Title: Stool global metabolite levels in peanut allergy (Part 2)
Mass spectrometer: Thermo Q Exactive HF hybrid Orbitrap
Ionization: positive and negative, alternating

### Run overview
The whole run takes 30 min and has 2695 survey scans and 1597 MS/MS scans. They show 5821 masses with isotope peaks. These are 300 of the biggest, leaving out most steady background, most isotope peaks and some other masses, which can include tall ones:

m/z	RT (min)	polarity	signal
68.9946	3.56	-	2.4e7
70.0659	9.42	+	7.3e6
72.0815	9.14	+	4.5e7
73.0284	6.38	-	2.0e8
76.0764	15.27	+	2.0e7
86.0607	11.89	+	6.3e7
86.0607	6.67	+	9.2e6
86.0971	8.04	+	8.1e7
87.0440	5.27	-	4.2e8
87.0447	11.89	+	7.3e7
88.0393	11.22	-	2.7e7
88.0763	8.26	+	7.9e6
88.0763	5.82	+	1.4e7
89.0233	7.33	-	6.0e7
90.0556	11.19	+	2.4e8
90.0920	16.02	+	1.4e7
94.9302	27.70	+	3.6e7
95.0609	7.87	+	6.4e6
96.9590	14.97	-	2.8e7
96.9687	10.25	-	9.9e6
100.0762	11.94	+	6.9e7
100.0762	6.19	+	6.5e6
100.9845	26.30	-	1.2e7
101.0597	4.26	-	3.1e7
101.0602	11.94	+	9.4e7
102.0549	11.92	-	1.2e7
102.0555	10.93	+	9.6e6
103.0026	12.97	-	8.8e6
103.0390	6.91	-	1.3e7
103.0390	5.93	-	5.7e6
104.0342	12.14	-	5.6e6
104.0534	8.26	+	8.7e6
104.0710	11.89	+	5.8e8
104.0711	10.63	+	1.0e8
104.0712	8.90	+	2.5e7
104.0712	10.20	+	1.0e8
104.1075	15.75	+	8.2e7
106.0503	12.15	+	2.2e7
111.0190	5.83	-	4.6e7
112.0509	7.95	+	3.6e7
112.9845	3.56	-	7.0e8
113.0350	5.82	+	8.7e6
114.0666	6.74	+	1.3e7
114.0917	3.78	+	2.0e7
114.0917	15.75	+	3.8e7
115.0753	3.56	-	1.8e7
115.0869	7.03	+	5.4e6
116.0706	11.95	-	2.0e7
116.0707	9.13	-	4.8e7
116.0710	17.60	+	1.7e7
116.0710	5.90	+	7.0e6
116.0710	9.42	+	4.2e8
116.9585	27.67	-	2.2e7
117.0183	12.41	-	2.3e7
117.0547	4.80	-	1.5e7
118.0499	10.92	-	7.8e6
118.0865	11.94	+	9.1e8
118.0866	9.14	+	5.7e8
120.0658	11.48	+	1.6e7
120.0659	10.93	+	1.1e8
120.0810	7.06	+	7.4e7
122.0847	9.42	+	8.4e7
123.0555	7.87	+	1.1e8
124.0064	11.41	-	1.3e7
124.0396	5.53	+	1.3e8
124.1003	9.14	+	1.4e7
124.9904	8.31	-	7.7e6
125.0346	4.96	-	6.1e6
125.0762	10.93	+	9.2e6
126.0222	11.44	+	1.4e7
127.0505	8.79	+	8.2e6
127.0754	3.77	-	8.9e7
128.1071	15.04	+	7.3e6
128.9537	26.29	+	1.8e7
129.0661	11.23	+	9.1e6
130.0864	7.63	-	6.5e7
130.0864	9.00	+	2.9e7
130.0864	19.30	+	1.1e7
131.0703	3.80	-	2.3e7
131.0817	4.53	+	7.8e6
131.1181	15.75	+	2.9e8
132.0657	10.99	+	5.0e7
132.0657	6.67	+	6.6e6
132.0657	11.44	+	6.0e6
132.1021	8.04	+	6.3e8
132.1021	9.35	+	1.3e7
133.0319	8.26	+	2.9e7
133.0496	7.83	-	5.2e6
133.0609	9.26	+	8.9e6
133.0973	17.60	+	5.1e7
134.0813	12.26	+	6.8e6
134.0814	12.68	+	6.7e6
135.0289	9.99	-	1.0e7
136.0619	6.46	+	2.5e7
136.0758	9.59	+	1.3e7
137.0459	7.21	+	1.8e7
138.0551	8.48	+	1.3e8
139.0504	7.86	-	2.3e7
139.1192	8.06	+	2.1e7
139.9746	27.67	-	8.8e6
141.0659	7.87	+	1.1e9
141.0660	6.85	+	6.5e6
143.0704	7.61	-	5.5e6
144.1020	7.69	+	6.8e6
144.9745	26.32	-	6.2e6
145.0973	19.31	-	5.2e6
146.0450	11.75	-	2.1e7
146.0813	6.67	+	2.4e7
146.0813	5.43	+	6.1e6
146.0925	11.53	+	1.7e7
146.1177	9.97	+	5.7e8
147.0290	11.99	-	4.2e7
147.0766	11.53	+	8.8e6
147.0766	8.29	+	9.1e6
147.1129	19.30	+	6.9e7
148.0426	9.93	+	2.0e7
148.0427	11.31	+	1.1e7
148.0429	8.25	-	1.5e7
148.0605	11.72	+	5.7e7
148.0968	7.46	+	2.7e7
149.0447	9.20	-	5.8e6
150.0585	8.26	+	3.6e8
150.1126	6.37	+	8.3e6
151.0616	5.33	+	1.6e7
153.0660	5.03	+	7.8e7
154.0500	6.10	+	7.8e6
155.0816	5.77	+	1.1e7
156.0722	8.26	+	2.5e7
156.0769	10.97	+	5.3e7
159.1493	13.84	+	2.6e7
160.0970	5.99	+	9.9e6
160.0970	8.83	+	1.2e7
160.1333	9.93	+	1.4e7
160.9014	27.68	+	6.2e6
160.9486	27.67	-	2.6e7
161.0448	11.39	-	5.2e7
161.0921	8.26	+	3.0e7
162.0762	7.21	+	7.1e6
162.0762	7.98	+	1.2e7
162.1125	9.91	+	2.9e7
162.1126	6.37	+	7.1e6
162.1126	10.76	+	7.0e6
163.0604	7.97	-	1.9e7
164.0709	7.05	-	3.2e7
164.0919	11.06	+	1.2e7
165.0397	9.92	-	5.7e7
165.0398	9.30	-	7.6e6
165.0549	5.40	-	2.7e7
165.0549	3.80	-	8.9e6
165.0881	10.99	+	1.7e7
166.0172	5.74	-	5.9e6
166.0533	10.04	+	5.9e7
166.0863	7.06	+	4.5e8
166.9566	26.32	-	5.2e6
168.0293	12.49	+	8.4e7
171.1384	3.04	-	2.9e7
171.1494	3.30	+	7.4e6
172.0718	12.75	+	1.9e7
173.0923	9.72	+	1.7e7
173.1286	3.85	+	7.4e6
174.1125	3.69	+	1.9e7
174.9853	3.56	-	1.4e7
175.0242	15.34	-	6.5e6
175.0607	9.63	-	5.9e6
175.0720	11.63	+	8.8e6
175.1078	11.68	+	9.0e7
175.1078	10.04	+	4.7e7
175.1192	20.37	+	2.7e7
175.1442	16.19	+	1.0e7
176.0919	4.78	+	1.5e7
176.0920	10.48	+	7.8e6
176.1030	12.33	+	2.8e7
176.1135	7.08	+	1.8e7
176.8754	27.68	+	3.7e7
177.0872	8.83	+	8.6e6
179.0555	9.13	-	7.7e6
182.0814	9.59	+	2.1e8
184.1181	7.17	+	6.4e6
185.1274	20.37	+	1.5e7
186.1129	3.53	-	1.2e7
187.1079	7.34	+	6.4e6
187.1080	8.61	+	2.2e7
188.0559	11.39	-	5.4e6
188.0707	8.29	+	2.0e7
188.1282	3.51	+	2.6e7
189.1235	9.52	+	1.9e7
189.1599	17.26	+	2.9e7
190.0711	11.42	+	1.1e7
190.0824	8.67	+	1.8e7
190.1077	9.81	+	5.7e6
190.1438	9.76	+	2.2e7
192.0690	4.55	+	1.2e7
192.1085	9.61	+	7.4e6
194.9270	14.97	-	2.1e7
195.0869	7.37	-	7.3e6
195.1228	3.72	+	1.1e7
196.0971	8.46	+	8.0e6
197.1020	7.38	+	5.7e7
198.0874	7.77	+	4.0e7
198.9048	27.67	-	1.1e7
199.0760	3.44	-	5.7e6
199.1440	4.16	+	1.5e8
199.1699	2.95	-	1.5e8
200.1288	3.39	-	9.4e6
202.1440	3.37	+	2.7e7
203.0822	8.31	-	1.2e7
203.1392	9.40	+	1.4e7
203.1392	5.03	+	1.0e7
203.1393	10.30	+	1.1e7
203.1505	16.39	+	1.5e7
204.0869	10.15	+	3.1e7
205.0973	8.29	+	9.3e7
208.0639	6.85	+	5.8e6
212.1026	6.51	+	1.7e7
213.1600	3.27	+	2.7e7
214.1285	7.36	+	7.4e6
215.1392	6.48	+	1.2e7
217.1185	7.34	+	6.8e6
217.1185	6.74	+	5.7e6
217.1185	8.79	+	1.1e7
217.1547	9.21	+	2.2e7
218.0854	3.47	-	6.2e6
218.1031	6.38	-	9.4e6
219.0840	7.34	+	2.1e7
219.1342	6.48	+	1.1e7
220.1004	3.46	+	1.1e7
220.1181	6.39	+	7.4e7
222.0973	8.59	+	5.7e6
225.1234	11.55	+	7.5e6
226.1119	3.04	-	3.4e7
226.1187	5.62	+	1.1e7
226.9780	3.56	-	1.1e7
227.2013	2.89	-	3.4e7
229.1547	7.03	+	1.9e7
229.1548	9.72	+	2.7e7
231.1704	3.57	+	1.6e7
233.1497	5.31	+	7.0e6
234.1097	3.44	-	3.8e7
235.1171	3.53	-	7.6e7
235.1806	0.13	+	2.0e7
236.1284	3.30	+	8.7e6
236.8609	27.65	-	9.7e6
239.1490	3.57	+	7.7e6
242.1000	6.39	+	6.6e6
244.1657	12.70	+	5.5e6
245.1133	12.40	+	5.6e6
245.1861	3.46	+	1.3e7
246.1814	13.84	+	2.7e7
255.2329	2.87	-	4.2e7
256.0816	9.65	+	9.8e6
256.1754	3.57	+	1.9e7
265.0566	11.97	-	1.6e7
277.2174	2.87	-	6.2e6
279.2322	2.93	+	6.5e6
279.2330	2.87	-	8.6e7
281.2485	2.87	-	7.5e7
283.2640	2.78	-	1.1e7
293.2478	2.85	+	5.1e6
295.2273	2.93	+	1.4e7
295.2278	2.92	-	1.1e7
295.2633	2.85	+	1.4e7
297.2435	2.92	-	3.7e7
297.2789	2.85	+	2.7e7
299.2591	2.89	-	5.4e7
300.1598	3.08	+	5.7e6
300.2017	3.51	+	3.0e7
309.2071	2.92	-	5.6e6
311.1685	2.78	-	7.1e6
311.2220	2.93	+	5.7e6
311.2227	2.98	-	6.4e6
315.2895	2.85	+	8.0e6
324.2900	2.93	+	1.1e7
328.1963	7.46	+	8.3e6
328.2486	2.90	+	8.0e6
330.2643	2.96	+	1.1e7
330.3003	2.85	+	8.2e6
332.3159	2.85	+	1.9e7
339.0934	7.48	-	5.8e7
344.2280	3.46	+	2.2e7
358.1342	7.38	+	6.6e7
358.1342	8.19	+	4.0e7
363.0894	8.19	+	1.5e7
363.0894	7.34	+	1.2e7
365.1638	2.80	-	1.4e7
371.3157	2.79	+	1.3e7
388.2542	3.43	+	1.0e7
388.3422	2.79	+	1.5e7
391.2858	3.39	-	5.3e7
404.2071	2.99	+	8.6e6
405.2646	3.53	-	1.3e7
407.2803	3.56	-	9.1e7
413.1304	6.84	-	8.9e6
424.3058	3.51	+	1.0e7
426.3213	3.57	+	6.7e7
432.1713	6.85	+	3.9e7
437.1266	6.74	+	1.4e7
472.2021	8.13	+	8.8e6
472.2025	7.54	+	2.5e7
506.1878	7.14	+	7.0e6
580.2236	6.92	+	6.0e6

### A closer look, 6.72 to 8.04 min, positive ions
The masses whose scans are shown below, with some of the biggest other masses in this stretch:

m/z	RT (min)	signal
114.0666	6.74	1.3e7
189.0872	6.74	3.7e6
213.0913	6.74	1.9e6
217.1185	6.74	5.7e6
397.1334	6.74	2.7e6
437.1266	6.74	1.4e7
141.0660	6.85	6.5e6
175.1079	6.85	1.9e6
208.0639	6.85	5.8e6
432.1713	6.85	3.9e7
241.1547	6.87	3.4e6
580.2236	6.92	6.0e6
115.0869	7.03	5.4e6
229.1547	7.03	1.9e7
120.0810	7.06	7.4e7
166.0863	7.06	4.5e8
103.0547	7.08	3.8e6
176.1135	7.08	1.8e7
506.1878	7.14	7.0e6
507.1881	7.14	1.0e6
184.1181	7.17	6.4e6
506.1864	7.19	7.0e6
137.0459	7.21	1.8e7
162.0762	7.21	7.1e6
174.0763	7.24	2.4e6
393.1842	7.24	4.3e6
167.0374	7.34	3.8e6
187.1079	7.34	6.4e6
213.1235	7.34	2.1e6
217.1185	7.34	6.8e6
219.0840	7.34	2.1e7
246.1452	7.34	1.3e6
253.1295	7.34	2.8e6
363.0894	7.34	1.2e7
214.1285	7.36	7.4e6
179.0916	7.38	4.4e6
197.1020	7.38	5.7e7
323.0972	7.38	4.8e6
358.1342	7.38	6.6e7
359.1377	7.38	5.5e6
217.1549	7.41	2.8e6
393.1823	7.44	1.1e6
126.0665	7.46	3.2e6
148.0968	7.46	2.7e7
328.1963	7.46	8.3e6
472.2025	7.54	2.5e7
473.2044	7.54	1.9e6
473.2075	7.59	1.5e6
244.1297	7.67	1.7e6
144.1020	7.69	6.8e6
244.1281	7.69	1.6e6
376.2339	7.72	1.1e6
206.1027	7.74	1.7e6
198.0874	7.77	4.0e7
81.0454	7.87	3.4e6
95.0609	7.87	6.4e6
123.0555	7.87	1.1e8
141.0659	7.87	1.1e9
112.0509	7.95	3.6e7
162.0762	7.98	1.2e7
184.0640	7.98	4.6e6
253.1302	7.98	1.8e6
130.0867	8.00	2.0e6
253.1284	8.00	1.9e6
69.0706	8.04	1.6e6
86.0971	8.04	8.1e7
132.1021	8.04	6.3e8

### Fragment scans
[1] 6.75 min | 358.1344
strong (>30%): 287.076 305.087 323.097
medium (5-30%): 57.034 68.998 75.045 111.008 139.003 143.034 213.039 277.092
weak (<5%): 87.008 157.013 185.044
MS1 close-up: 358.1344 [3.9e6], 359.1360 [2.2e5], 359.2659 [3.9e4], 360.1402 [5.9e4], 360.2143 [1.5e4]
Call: Tentatively O=C(CC(O)(CC(=O)OCC(O)CO)C(=O)O)OCC(O)CO or a related isomer (C12H20O11, [M+NH4]+). (p = 0.52).
Structure candidates for C12H20O11 [M+NH4]+, most likely first: O=C(CC(O)(CC(=O)OCC(O)CO)C(=O)O)OCC(O)CO, p=33%; O=C(O)CC(O)(CC(=O)OCC(O)CO)C(=O)OCC(O)CO, p=12%; something else, p=55%
Peak assignments: m/z 323.097 C12H19O10+ (H2O + NH3 lost); m/z 305.087 C12H17O9+ (2 H2O + NH3 lost); m/z 287.076 C12H15O8+; m/z 277.092 C11H17O8+; m/z 213.039 C9H9O6+; m/z 185.044 C8H9O5+; m/z 143.034 C6H7O4+; m/z 111.008 C5H3O3+; m/z 87.008 C3H3O3+; m/z 75.045 C3H7O2+; m/z 68.998 C3HO2+; m/z 57.034 C3H5O+

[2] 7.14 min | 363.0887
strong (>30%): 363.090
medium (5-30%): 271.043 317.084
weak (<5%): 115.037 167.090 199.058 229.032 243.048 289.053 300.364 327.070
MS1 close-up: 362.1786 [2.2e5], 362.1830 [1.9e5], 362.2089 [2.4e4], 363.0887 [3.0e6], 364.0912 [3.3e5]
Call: This mass peaks at the same time as that of scan 1, and the two masses fit one molecule, C12H20O11, as [M+NH4]+ there and [M+Na]+ here. That would make the ion C12H20NaO11+.
Peak assignments: m/z 363.090 C12H20NaO11+ precursor; m/z 317.084 C11H18NaO9+ (CH2O2 lost); m/z 289.053 C9H14NaO9+ (C3H6O2 lost); m/z 271.043 C9H12NaO8+ (C3H8O3 lost); m/z 243.048 C8H12NaO7+; m/z 229.032 C7H10NaO7+; m/z 199.058 C7H12NaO5+; m/z 115.037 C3H8NaO3+

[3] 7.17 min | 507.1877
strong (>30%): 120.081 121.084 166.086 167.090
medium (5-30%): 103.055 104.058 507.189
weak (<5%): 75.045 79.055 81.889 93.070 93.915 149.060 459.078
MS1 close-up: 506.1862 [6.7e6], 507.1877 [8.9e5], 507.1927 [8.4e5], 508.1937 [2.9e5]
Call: Fragments with one fitting formula: 120.081 C8H10N+, 103.055 C8H7+. Often a marker: 120.081 (phenylalanine immonium); isomers are possible. Formula candidates: C26H27N4O7+ 0.12. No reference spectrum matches.

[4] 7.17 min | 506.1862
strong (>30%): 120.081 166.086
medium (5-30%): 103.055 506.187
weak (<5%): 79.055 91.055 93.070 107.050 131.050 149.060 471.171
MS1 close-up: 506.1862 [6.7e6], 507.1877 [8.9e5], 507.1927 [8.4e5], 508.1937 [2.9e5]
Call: Formula candidates: C21H32NO13+ 0.88. Top candidate: [M+NH4]+ of C21H28O13. Assuming C21H32NO13+: fragments: 166.086 C9H12NO2+, 103.055 C8H7+. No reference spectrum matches.

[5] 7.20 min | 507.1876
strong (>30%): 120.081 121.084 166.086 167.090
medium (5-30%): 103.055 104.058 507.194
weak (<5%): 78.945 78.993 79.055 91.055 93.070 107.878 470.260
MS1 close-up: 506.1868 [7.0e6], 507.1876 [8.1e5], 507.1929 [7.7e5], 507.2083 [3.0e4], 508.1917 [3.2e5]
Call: Fragments with one fitting formula: 120.081 C8H10N+, 103.055 C8H7+. Often a marker: 120.081 (phenylalanine immonium); isomers are possible. Formula candidates: C26H27N4O7+ 0.11. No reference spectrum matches.

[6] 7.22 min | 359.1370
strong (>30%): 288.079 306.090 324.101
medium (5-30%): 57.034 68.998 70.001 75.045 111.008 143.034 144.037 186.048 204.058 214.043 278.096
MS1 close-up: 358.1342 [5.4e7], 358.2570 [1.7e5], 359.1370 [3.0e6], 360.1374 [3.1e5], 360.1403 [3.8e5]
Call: Neutral losses: H2O + NH3 to 324.101. Fragments with one fitting formula: 111.008 C5H3O3+, 75.045 C3H7O2+, 57.034 C3H5O+. No formula scored well. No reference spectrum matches.

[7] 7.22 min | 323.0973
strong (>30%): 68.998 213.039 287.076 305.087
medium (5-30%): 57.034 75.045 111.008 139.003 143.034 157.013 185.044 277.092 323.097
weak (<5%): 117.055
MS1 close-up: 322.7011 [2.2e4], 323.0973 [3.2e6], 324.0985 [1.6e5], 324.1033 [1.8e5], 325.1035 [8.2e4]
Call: This mass peaks at the same time as that of scan 1, and the two masses fit one molecule, C12H20O11, as [M+NH4]+ there and [M+H-H2O]+ here. The ion is then C12H19O10+.
Peak assignments: m/z 323.097 C12H19O10+ precursor; m/z 305.087 C12H17O9+ (H2O lost); m/z 287.076 C12H15O8+ (2 H2O lost); m/z 277.092 C11H17O8+ (CH2O2 lost); m/z 213.039 C9H9O6+; m/z 185.044 C8H9O5+; m/z 157.013 C6H5O5+; m/z 143.034 C6H7O4+; m/z 111.008 C5H3O3+; m/z 75.045 C3H7O2+; m/z 68.998 C3HO2+; m/z 57.034 C3H5O+

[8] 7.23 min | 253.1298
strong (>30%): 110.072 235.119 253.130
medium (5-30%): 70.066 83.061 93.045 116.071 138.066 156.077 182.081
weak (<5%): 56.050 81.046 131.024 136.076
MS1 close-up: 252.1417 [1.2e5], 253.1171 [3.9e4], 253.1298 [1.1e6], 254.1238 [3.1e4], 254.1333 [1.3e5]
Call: Tentatively Histidylproline, NC(Cc1c[nH]cn1)C(=O)N1CCCC1C(=O)O or a related isomer (C11H16N4O3, [M+H]+). (p = 0.54). Class: Carboxylic acids and derivatives.
Peak assignments: m/z 253.130 C11H17N4O3+ precursor; m/z 235.119 C11H15N4O2+ (H2O lost); m/z 182.081 C9H12NO3+ (C2H5N3 lost); m/z 156.077 C6H10N3O2+ (C5H7NO lost); m/z 138.066 C6H8N3O+; m/z 116.071 C5H10NO2+; m/z 110.072 C5H8N3+; m/z 93.045 C5H5N2+; m/z 83.061 C4H7N2+; m/z 70.066 C4H8N+; m/z 56.050 C3H6N+

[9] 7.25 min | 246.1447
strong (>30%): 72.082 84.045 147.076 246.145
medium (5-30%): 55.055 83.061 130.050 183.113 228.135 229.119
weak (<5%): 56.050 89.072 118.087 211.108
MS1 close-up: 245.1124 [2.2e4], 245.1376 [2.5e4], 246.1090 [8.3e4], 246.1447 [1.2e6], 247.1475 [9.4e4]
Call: Tentatively H-Val-Gln-OH, CC(C)C(N)C(=O)NC(CCC(N)=O)C(=O)O or a related isomer (C10H19N3O4, [M+H]+). (p = 0.52). Class: Carboxylic acids and derivatives.
Peak assignments: m/z 246.145 C10H20N3O4+ precursor; m/z 229.119 C10H17N2O4+ (NH3 lost); m/z 228.135 C10H18N3O3+ (H2O lost); m/z 183.113 C9H15N2O2+ (CH5NO2 lost); m/z 147.076 C5H11N2O3+ (C5H9NO lost); m/z 130.050 C5H8NO3+; m/z 84.045 C4H6NO+; m/z 83.061 C4H7N2+; m/z 72.082 C4H10N+; m/z 55.055 C4H7+

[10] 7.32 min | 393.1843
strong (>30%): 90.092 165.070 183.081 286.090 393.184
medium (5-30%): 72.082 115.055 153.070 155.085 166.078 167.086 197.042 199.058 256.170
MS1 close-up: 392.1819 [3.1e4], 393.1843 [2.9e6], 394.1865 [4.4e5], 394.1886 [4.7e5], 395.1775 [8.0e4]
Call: Fragments with one fitting formula: 155.085 C12H11+, 115.055 C9H7+, 90.092 C4H12NO+, 72.082 C4H10N+. Formula candidates: C20H29N2O4S+ 0.45. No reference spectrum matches.

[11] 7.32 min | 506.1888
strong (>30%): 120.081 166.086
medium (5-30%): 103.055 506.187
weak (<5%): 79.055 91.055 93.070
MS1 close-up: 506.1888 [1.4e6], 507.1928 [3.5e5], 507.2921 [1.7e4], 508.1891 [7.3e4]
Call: Formula candidates: C21H32NO13+ 0.64. Top candidate: [M+NH4]+ of C21H28O13. Assuming C21H32NO13+: assigned product ions: 166.086 C9H12NO2+, 103.055 C8H7+. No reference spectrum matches.

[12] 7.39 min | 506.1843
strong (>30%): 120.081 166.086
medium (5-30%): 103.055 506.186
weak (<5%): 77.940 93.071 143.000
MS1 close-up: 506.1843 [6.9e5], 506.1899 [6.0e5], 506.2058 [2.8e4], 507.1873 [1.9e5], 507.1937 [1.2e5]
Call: Formula candidates: C19H33NNaO13+ 0.60; C25H32NO8S+ 0.35. Top candidate: [M+Na]+ of C19H33NO13. Assuming C19H33NNaO13+: assigned ions: 166.086 C9H12NO2+, 120.081 C8H10N+, 103.055 C8H7+. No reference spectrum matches.

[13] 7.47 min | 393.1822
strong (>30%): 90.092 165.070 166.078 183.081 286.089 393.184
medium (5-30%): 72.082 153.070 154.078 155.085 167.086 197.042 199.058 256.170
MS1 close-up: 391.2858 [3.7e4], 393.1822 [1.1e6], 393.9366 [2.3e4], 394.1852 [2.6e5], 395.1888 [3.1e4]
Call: Fragments with one fitting formula: 155.085 C12H11+, 90.092 C4H12NO+, 72.082 C4H10N+. No formula scored well. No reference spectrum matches.

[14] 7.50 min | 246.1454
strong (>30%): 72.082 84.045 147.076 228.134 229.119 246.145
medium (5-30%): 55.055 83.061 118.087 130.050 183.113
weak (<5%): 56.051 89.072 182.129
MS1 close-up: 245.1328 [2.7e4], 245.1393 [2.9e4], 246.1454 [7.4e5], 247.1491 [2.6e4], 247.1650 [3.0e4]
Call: Tentatively H-Val-Gln-OH, CC(C)C(N)C(=O)NC(CCC(N)=O)C(=O)O or a related isomer (C10H19N3O4, [M+H]+). (p = 0.52). Class: Carboxylic acids and derivatives.
Peak assignments: m/z 246.145 C10H20N3O4+ precursor; m/z 229.119 C10H17N2O4+ (NH3 lost); m/z 228.134 C10H18N3O3+ (H2O lost); m/z 183.113 C9H15N2O2+ (CH5NO2 lost); m/z 182.129 C9H16N3O+ (CH2O2 + H2O lost); m/z 147.076 C5H11N2O3+ (C5H9NO lost); m/z 130.050 C5H8NO3+; m/z 118.087 C5H12NO2+; m/z 84.045 C4H6NO+; m/z 83.061 C4H7N2+; m/z 72.082 C4H10N+; m/z 55.055 C4H7+

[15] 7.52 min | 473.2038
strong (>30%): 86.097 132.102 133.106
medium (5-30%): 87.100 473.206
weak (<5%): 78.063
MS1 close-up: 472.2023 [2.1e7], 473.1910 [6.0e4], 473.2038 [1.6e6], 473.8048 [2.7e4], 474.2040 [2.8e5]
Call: Fragments with one fitting formula: 132.102 C6H14NO2+, 86.097 C5H12N+. Often a marker: 86.097 (leucine or isoleucine immonium); isomers are possible. No formula scored well. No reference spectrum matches.

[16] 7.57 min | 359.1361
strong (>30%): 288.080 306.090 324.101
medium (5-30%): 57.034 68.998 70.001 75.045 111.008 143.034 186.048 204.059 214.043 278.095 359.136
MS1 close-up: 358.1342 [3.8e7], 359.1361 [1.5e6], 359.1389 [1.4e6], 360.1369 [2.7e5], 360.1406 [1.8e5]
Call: Fragments with one fitting formula: 111.008 C5H3O3+, 75.045 C3H7O2+, 57.034 C3H5O+. No formula scored well. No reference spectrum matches.

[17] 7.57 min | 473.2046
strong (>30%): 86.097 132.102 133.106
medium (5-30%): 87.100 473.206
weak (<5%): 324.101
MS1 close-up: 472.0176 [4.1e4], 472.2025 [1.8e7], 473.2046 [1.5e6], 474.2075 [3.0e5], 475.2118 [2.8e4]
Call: Fragments with one fitting formula: 132.102 C6H14NO2+, 86.097 C5H12N+. Often a marker: 86.097 (leucine or isoleucine immonium); isomers are possible. No formula scored well. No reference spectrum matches.

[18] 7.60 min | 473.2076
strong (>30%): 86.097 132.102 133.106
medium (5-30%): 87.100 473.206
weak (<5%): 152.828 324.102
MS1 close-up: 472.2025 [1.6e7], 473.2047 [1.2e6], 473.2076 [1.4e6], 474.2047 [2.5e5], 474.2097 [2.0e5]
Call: Fragments with one fitting formula: 132.102 C6H14NO2+, 86.097 C5H12N+. Often a marker: 86.097 (leucine or isoleucine immonium); isomers are possible. No formula scored well. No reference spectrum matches.

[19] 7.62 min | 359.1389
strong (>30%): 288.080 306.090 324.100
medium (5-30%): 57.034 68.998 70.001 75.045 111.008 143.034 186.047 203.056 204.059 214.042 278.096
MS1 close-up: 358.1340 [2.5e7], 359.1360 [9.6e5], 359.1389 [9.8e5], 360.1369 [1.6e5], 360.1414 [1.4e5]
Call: Fragments with one fitting formula: 111.008 C5H3O3+, 75.045 C3H7O2+, 57.034 C3H5O+. Formula candidates: C14H23N4O5S+ 0.08. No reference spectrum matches.

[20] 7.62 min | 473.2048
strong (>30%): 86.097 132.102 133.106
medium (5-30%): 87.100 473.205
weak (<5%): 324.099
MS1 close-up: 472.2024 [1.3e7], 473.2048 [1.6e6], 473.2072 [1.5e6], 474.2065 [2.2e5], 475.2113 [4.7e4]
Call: Fragments with one fitting formula: 132.102 C6H14NO2+, 86.097 C5H12N+. Often a marker: 86.097 (leucine or isoleucine immonium); isomers are possible. No formula scored well. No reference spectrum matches.

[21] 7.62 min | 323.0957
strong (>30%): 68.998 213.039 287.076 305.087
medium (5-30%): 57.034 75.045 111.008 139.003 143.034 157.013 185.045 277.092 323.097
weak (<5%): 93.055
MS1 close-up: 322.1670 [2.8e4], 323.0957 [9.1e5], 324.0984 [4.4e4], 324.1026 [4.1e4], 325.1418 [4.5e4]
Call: This mass peaks at the same time as that of scan 1, and the two masses fit one molecule, C12H20O11, as [M+NH4]+ there and [M+H-H2O]+ here. The ion is then C12H19O10+.
Structure candidates, most likely first: O=C(CC(O)(CC(=O)OCC(O)CO)C(=O)O)OCC(O)CO as [M+H-H2O]+, p=10%; O=C(O)CC(O)(CC(=O)OCC(O)CO)C(=O)OCC(O)CO as [M+H-H2O]+, p=9%; O=C(CC1(O)CC(=O)OCC(CO)OC1=O)OCC(O)CO as [M+H]+ (in silico), p=4%; something else, p=77%
Peak assignments: m/z 323.097 C12H19O10+ precursor; m/z 305.087 C12H17O9+ (H2O lost); m/z 287.076 C12H15O8+ (2 H2O lost); m/z 277.092 C11H17O8+ (CH2O2 lost); m/z 213.039 C9H9O6+; m/z 185.045 C8H9O5+; m/z 157.013 C6H5O5+; m/z 143.034 C6H7O4+; m/z 111.008 C5H3O3+; m/z 93.055 C3H9O3+; m/z 75.045 C3H7O2+; m/z 68.998 C3HO2+; m/z 57.034 C3H5O+

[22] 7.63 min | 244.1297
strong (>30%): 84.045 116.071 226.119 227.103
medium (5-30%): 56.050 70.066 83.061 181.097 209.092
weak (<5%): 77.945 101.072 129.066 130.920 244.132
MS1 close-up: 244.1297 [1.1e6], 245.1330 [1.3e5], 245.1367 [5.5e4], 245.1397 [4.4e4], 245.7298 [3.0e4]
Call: Tentatively glutaminylproline, NC(=O)CCC(N)C(=O)N1CCCC1C(=O)O or a related isomer (C10H17N3O4, [M+H]+). (p = 0.52). Class: Carboxylic acids and derivatives.
Structure candidates for C10H17N3O4 [M+H]+, most likely first: glutaminylproline, NC(=O)CCC(N)C(=O)N1CCCC1C(=O)O, p=40%; something else, p=60%
Peak assignments: m/z 244.132 C10H18N3O4+ precursor; m/z 227.103 C10H15N2O4+ (NH3 lost); m/z 226.119 C10H16N3O3+ (H2O lost); m/z 209.092 C10H13N2O3+ (H2O + NH3 lost); m/z 181.097 C9H13N2O2+ (CH5NO2 lost); m/z 129.066 C5H9N2O2+; m/z 116.071 C5H10NO2+; m/z 84.045 C4H6NO+; m/z 83.061 C4H7N2+; m/z 70.066 C4H8N+; m/z 56.050 C3H6N+

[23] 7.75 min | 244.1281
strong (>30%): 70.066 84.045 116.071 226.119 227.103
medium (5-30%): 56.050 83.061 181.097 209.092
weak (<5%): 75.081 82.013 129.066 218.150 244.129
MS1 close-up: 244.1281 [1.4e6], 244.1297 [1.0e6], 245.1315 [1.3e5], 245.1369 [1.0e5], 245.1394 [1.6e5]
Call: Tentatively glutaminylproline, NC(=O)CCC(N)C(=O)N1CCCC1C(=O)O or a related isomer (C10H17N3O4, [M+H]+). (p = 0.52). Class: Carboxylic acids and derivatives.
Structure candidates for C10H17N3O4 [M+H]+, most likely first: glutaminylproline, NC(=O)CCC(N)C(=O)N1CCCC1C(=O)O, p=40%; something else, p=60%
Peak assignments: m/z 244.129 C10H18N3O4+ precursor; m/z 227.103 C10H15N2O4+ (NH3 lost); m/z 226.119 C10H16N3O3+ (H2O lost); m/z 209.092 C10H13N2O3+ (H2O + NH3 lost); m/z 181.097 C9H13N2O2+ (CH5NO2 lost); m/z 116.071 C5H10NO2+; m/z 84.045 C4H6NO+; m/z 83.061 C4H7N2+; m/z 70.066 C4H8N+; m/z 56.050 C3H6N+

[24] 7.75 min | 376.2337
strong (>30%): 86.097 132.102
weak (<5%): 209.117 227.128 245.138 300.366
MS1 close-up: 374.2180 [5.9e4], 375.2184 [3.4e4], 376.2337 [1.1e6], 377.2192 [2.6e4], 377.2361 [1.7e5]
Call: Formula candidates: C18H34NO7+ 0.87. Assuming C18H34NO7+: peaks explained: 132.102 C6H14NO2+, 86.097 C5H12N+. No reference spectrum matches.

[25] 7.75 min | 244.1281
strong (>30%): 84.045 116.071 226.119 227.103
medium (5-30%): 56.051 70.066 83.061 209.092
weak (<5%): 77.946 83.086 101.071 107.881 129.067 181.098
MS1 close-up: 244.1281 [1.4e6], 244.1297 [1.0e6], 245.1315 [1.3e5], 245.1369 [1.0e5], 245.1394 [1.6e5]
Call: Tentatively glutaminylproline, NC(=O)CCC(N)C(=O)N1CCCC1C(=O)O or a related isomer (C10H17N3O4, [M+H]+). (p = 0.52). Class: Carboxylic acids and derivatives.
Structure candidates for C10H17N3O4 [M+H]+, most likely first: glutaminylproline, NC(=O)CCC(N)C(=O)N1CCCC1C(=O)O, p=40%; something else, p=60%
Peak assignments: m/z 227.103 C10H15N2O4+ (NH3 lost); m/z 226.119 C10H16N3O3+ (H2O lost); m/z 209.092 C10H13N2O3+ (H2O + NH3 lost); m/z 181.098 C9H13N2O2+ (CH5NO2 lost); m/z 116.071 C5H10NO2+; m/z 84.045 C4H6NO+; m/z 83.061 C4H7N2+; m/z 70.066 C4H8N+; m/z 56.051 C3H6N+

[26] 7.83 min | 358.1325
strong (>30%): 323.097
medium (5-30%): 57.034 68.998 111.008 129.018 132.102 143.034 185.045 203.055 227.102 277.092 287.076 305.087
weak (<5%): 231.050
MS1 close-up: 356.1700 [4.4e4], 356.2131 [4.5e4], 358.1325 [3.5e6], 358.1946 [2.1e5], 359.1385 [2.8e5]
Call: Tentatively O=C(CC(O)(CC(=O)OCC(O)CO)C(=O)O)OCC(O)CO or a related isomer (C12H20O11, [M+NH4]+). (p = 0.52).
Structure candidates for C12H20O11 [M+NH4]+, most likely first: O=C(CC(O)(CC(=O)OCC(O)CO)C(=O)O)OCC(O)CO, p=41%; O=C(O)CC(O)(CC(=O)OCC(O)CO)C(=O)OCC(O)CO, p=12%; something else, p=47%
Peak assignments: m/z 323.097 C12H19O10+ (H2O + NH3 lost); m/z 305.087 C12H17O9+ (2 H2O + NH3 lost); m/z 287.076 C12H15O8+; m/z 277.092 C11H17O8+; m/z 231.050 C9H11O7+; m/z 185.045 C8H9O5+; m/z 143.034 C6H7O4+; m/z 129.018 C5H5O4+; m/z 111.008 C5H3O3+; m/z 68.998 C3HO2+; m/z 57.034 C3H5O+

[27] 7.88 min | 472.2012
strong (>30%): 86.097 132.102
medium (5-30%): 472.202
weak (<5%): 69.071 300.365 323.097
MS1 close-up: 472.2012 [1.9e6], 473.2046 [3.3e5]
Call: Fragments with one fitting formula: 132.102 C6H14NO2+, 86.097 C5H12N+. Often a marker: 86.097 (leucine or isoleucine immonium); isomers are possible. Formula candidates: C18H34NO13+ 0.32. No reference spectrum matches.

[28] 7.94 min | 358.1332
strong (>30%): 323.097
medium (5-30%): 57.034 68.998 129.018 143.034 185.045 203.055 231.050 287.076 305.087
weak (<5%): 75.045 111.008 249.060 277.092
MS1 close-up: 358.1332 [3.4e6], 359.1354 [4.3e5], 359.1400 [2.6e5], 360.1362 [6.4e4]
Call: Tentatively O=C(CC(O)(CC(=O)OCC(O)CO)C(=O)O)OCC(O)CO or a related isomer (C12H20O11, [M+NH4]+). (p = 0.52).
Structure candidates for C12H20O11 [M+NH4]+, most likely first: O=C(CC(O)(CC(=O)OCC(O)CO)C(=O)O)OCC(O)CO, p=41%; O=C(O)CC(O)(CC(=O)OCC(O)CO)C(=O)OCC(O)CO, p=12%; something else, p=47%
Peak assignments: m/z 323.097 C12H19O10+ (H2O + NH3 lost); m/z 305.087 C12H17O9+ (2 H2O + NH3 lost); m/z 287.076 C12H15O8+; m/z 231.050 C9H11O7+; m/z 185.045 C8H9O5+; m/z 143.034 C6H7O4+; m/z 129.018 C5H5O4+; m/z 111.008 C5H3O3+; m/z 75.045 C3H7O2+; m/z 68.998 C3HO2+; m/z 57.034 C3H5O+

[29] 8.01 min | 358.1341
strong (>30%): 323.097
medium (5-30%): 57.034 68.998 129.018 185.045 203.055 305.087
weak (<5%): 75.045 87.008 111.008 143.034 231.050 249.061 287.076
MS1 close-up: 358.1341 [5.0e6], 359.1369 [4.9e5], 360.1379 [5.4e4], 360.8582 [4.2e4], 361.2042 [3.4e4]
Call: Tentatively O=C(CC(O)(CC(=O)OCC(O)CO)C(=O)O)OCC(O)CO or a related isomer (C12H20O11, [M+NH4]+). (p = 0.52).
Structure candidates for C12H20O11 [M+NH4]+, most likely first: O=C(CC(O)(CC(=O)OCC(O)CO)C(=O)O)OCC(O)CO, p=41%; O=C(O)CC(O)(CC(=O)OCC(O)CO)C(=O)OCC(O)CO, p=12%; something else, p=47%
Peak assignments: m/z 323.097 C12H19O10+ (H2O + NH3 lost); m/z 305.087 C12H17O9+ (2 H2O + NH3 lost); m/z 249.061 C9H13O8+; m/z 231.050 C9H11O7+; m/z 185.045 C8H9O5+; m/z 143.034 C6H7O4+; m/z 129.018 C5H5O4+; m/z 75.045 C3H7O2+; m/z 68.998 C3HO2+; m/z 57.034 C3H5O+

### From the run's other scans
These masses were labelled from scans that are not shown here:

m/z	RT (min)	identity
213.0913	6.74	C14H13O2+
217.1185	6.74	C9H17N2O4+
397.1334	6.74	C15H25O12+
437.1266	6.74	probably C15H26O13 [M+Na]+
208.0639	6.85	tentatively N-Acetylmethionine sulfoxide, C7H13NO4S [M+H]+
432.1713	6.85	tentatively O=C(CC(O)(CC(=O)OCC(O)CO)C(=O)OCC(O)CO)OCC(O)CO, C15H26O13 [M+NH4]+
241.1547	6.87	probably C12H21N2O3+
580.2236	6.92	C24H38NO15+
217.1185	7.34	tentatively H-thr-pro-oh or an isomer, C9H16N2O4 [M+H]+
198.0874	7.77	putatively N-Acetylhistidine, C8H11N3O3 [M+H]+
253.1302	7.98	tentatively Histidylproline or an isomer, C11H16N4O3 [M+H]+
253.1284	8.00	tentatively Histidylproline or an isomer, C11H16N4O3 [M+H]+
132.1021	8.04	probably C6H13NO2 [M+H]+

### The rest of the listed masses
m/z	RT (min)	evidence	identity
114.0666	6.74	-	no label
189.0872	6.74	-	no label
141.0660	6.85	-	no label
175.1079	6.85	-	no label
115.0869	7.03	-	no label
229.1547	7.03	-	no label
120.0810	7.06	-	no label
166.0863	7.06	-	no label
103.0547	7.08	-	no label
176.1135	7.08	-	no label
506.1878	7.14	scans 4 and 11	no label
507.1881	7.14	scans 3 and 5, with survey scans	probably an isotope peak of 506.1864
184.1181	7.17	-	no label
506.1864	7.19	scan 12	no label
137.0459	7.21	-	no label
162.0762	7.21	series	likely a PEG-type polymer or detergent, in a series 44.026 Da apart in neutral mass
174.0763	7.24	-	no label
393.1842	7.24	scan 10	no label
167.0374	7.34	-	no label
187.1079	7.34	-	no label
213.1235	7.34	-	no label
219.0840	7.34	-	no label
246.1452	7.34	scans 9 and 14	tentatively H-Val-Gln-OH or an isomer, C10H19N3O4 [M+H]+
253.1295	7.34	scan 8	tentatively Histidylproline or an isomer, C11H16N4O3 [M+H]+
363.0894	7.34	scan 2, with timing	probably [M+Na]+ of the molecule that gives 358.1342 (tentatively O=C(CC(O)(CC(=O)OCC(O)CO)C(=O)O)OCC(O)CO or an isomer)
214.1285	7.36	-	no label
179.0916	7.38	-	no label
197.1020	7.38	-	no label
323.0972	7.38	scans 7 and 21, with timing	probably [M+H-H2O]+ of the molecule that gives 358.1342 (tentatively O=C(CC(O)(CC(=O)OCC(O)CO)C(=O)O)OCC(O)CO or an isomer)
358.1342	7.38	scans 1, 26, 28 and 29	tentatively O=C(CC(O)(CC(=O)OCC(O)CO)C(=O)O)OCC(O)CO or an isomer, C12H20O11 [M+NH4]+
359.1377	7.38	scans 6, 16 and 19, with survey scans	probably an isotope peak of 358.1342
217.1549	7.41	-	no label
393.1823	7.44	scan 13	no label
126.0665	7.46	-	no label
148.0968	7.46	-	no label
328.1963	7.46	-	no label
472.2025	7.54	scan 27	no label
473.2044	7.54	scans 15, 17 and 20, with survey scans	probably an isotope peak of 472.2025
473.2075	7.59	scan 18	no label
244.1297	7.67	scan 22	tentatively glutaminylproline or an isomer, C10H17N3O4 [M+H]+
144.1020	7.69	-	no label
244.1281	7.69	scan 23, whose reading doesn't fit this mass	no label
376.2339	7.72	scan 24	no label
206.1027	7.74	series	likely a PEG-type polymer or detergent, in a series 44.026 Da apart in neutral mass
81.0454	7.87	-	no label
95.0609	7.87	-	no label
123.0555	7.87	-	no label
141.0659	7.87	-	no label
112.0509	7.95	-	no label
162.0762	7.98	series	likely a PEG-type polymer or detergent, in a series 44.026 Da apart in neutral mass
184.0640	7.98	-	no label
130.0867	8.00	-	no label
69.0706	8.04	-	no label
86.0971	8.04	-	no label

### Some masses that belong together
- At 7.38 min, 3 masses probably come from one molecule, tentatively O=C(CC(O)(CC(=O)OCC(O)CO)C(=O)O)OCC(O)CO or an isomer (C12H20O11): 358.1342 [M+NH4]+, 363.0894 [M+Na]+ and 323.0972 [M+H-H2O]+.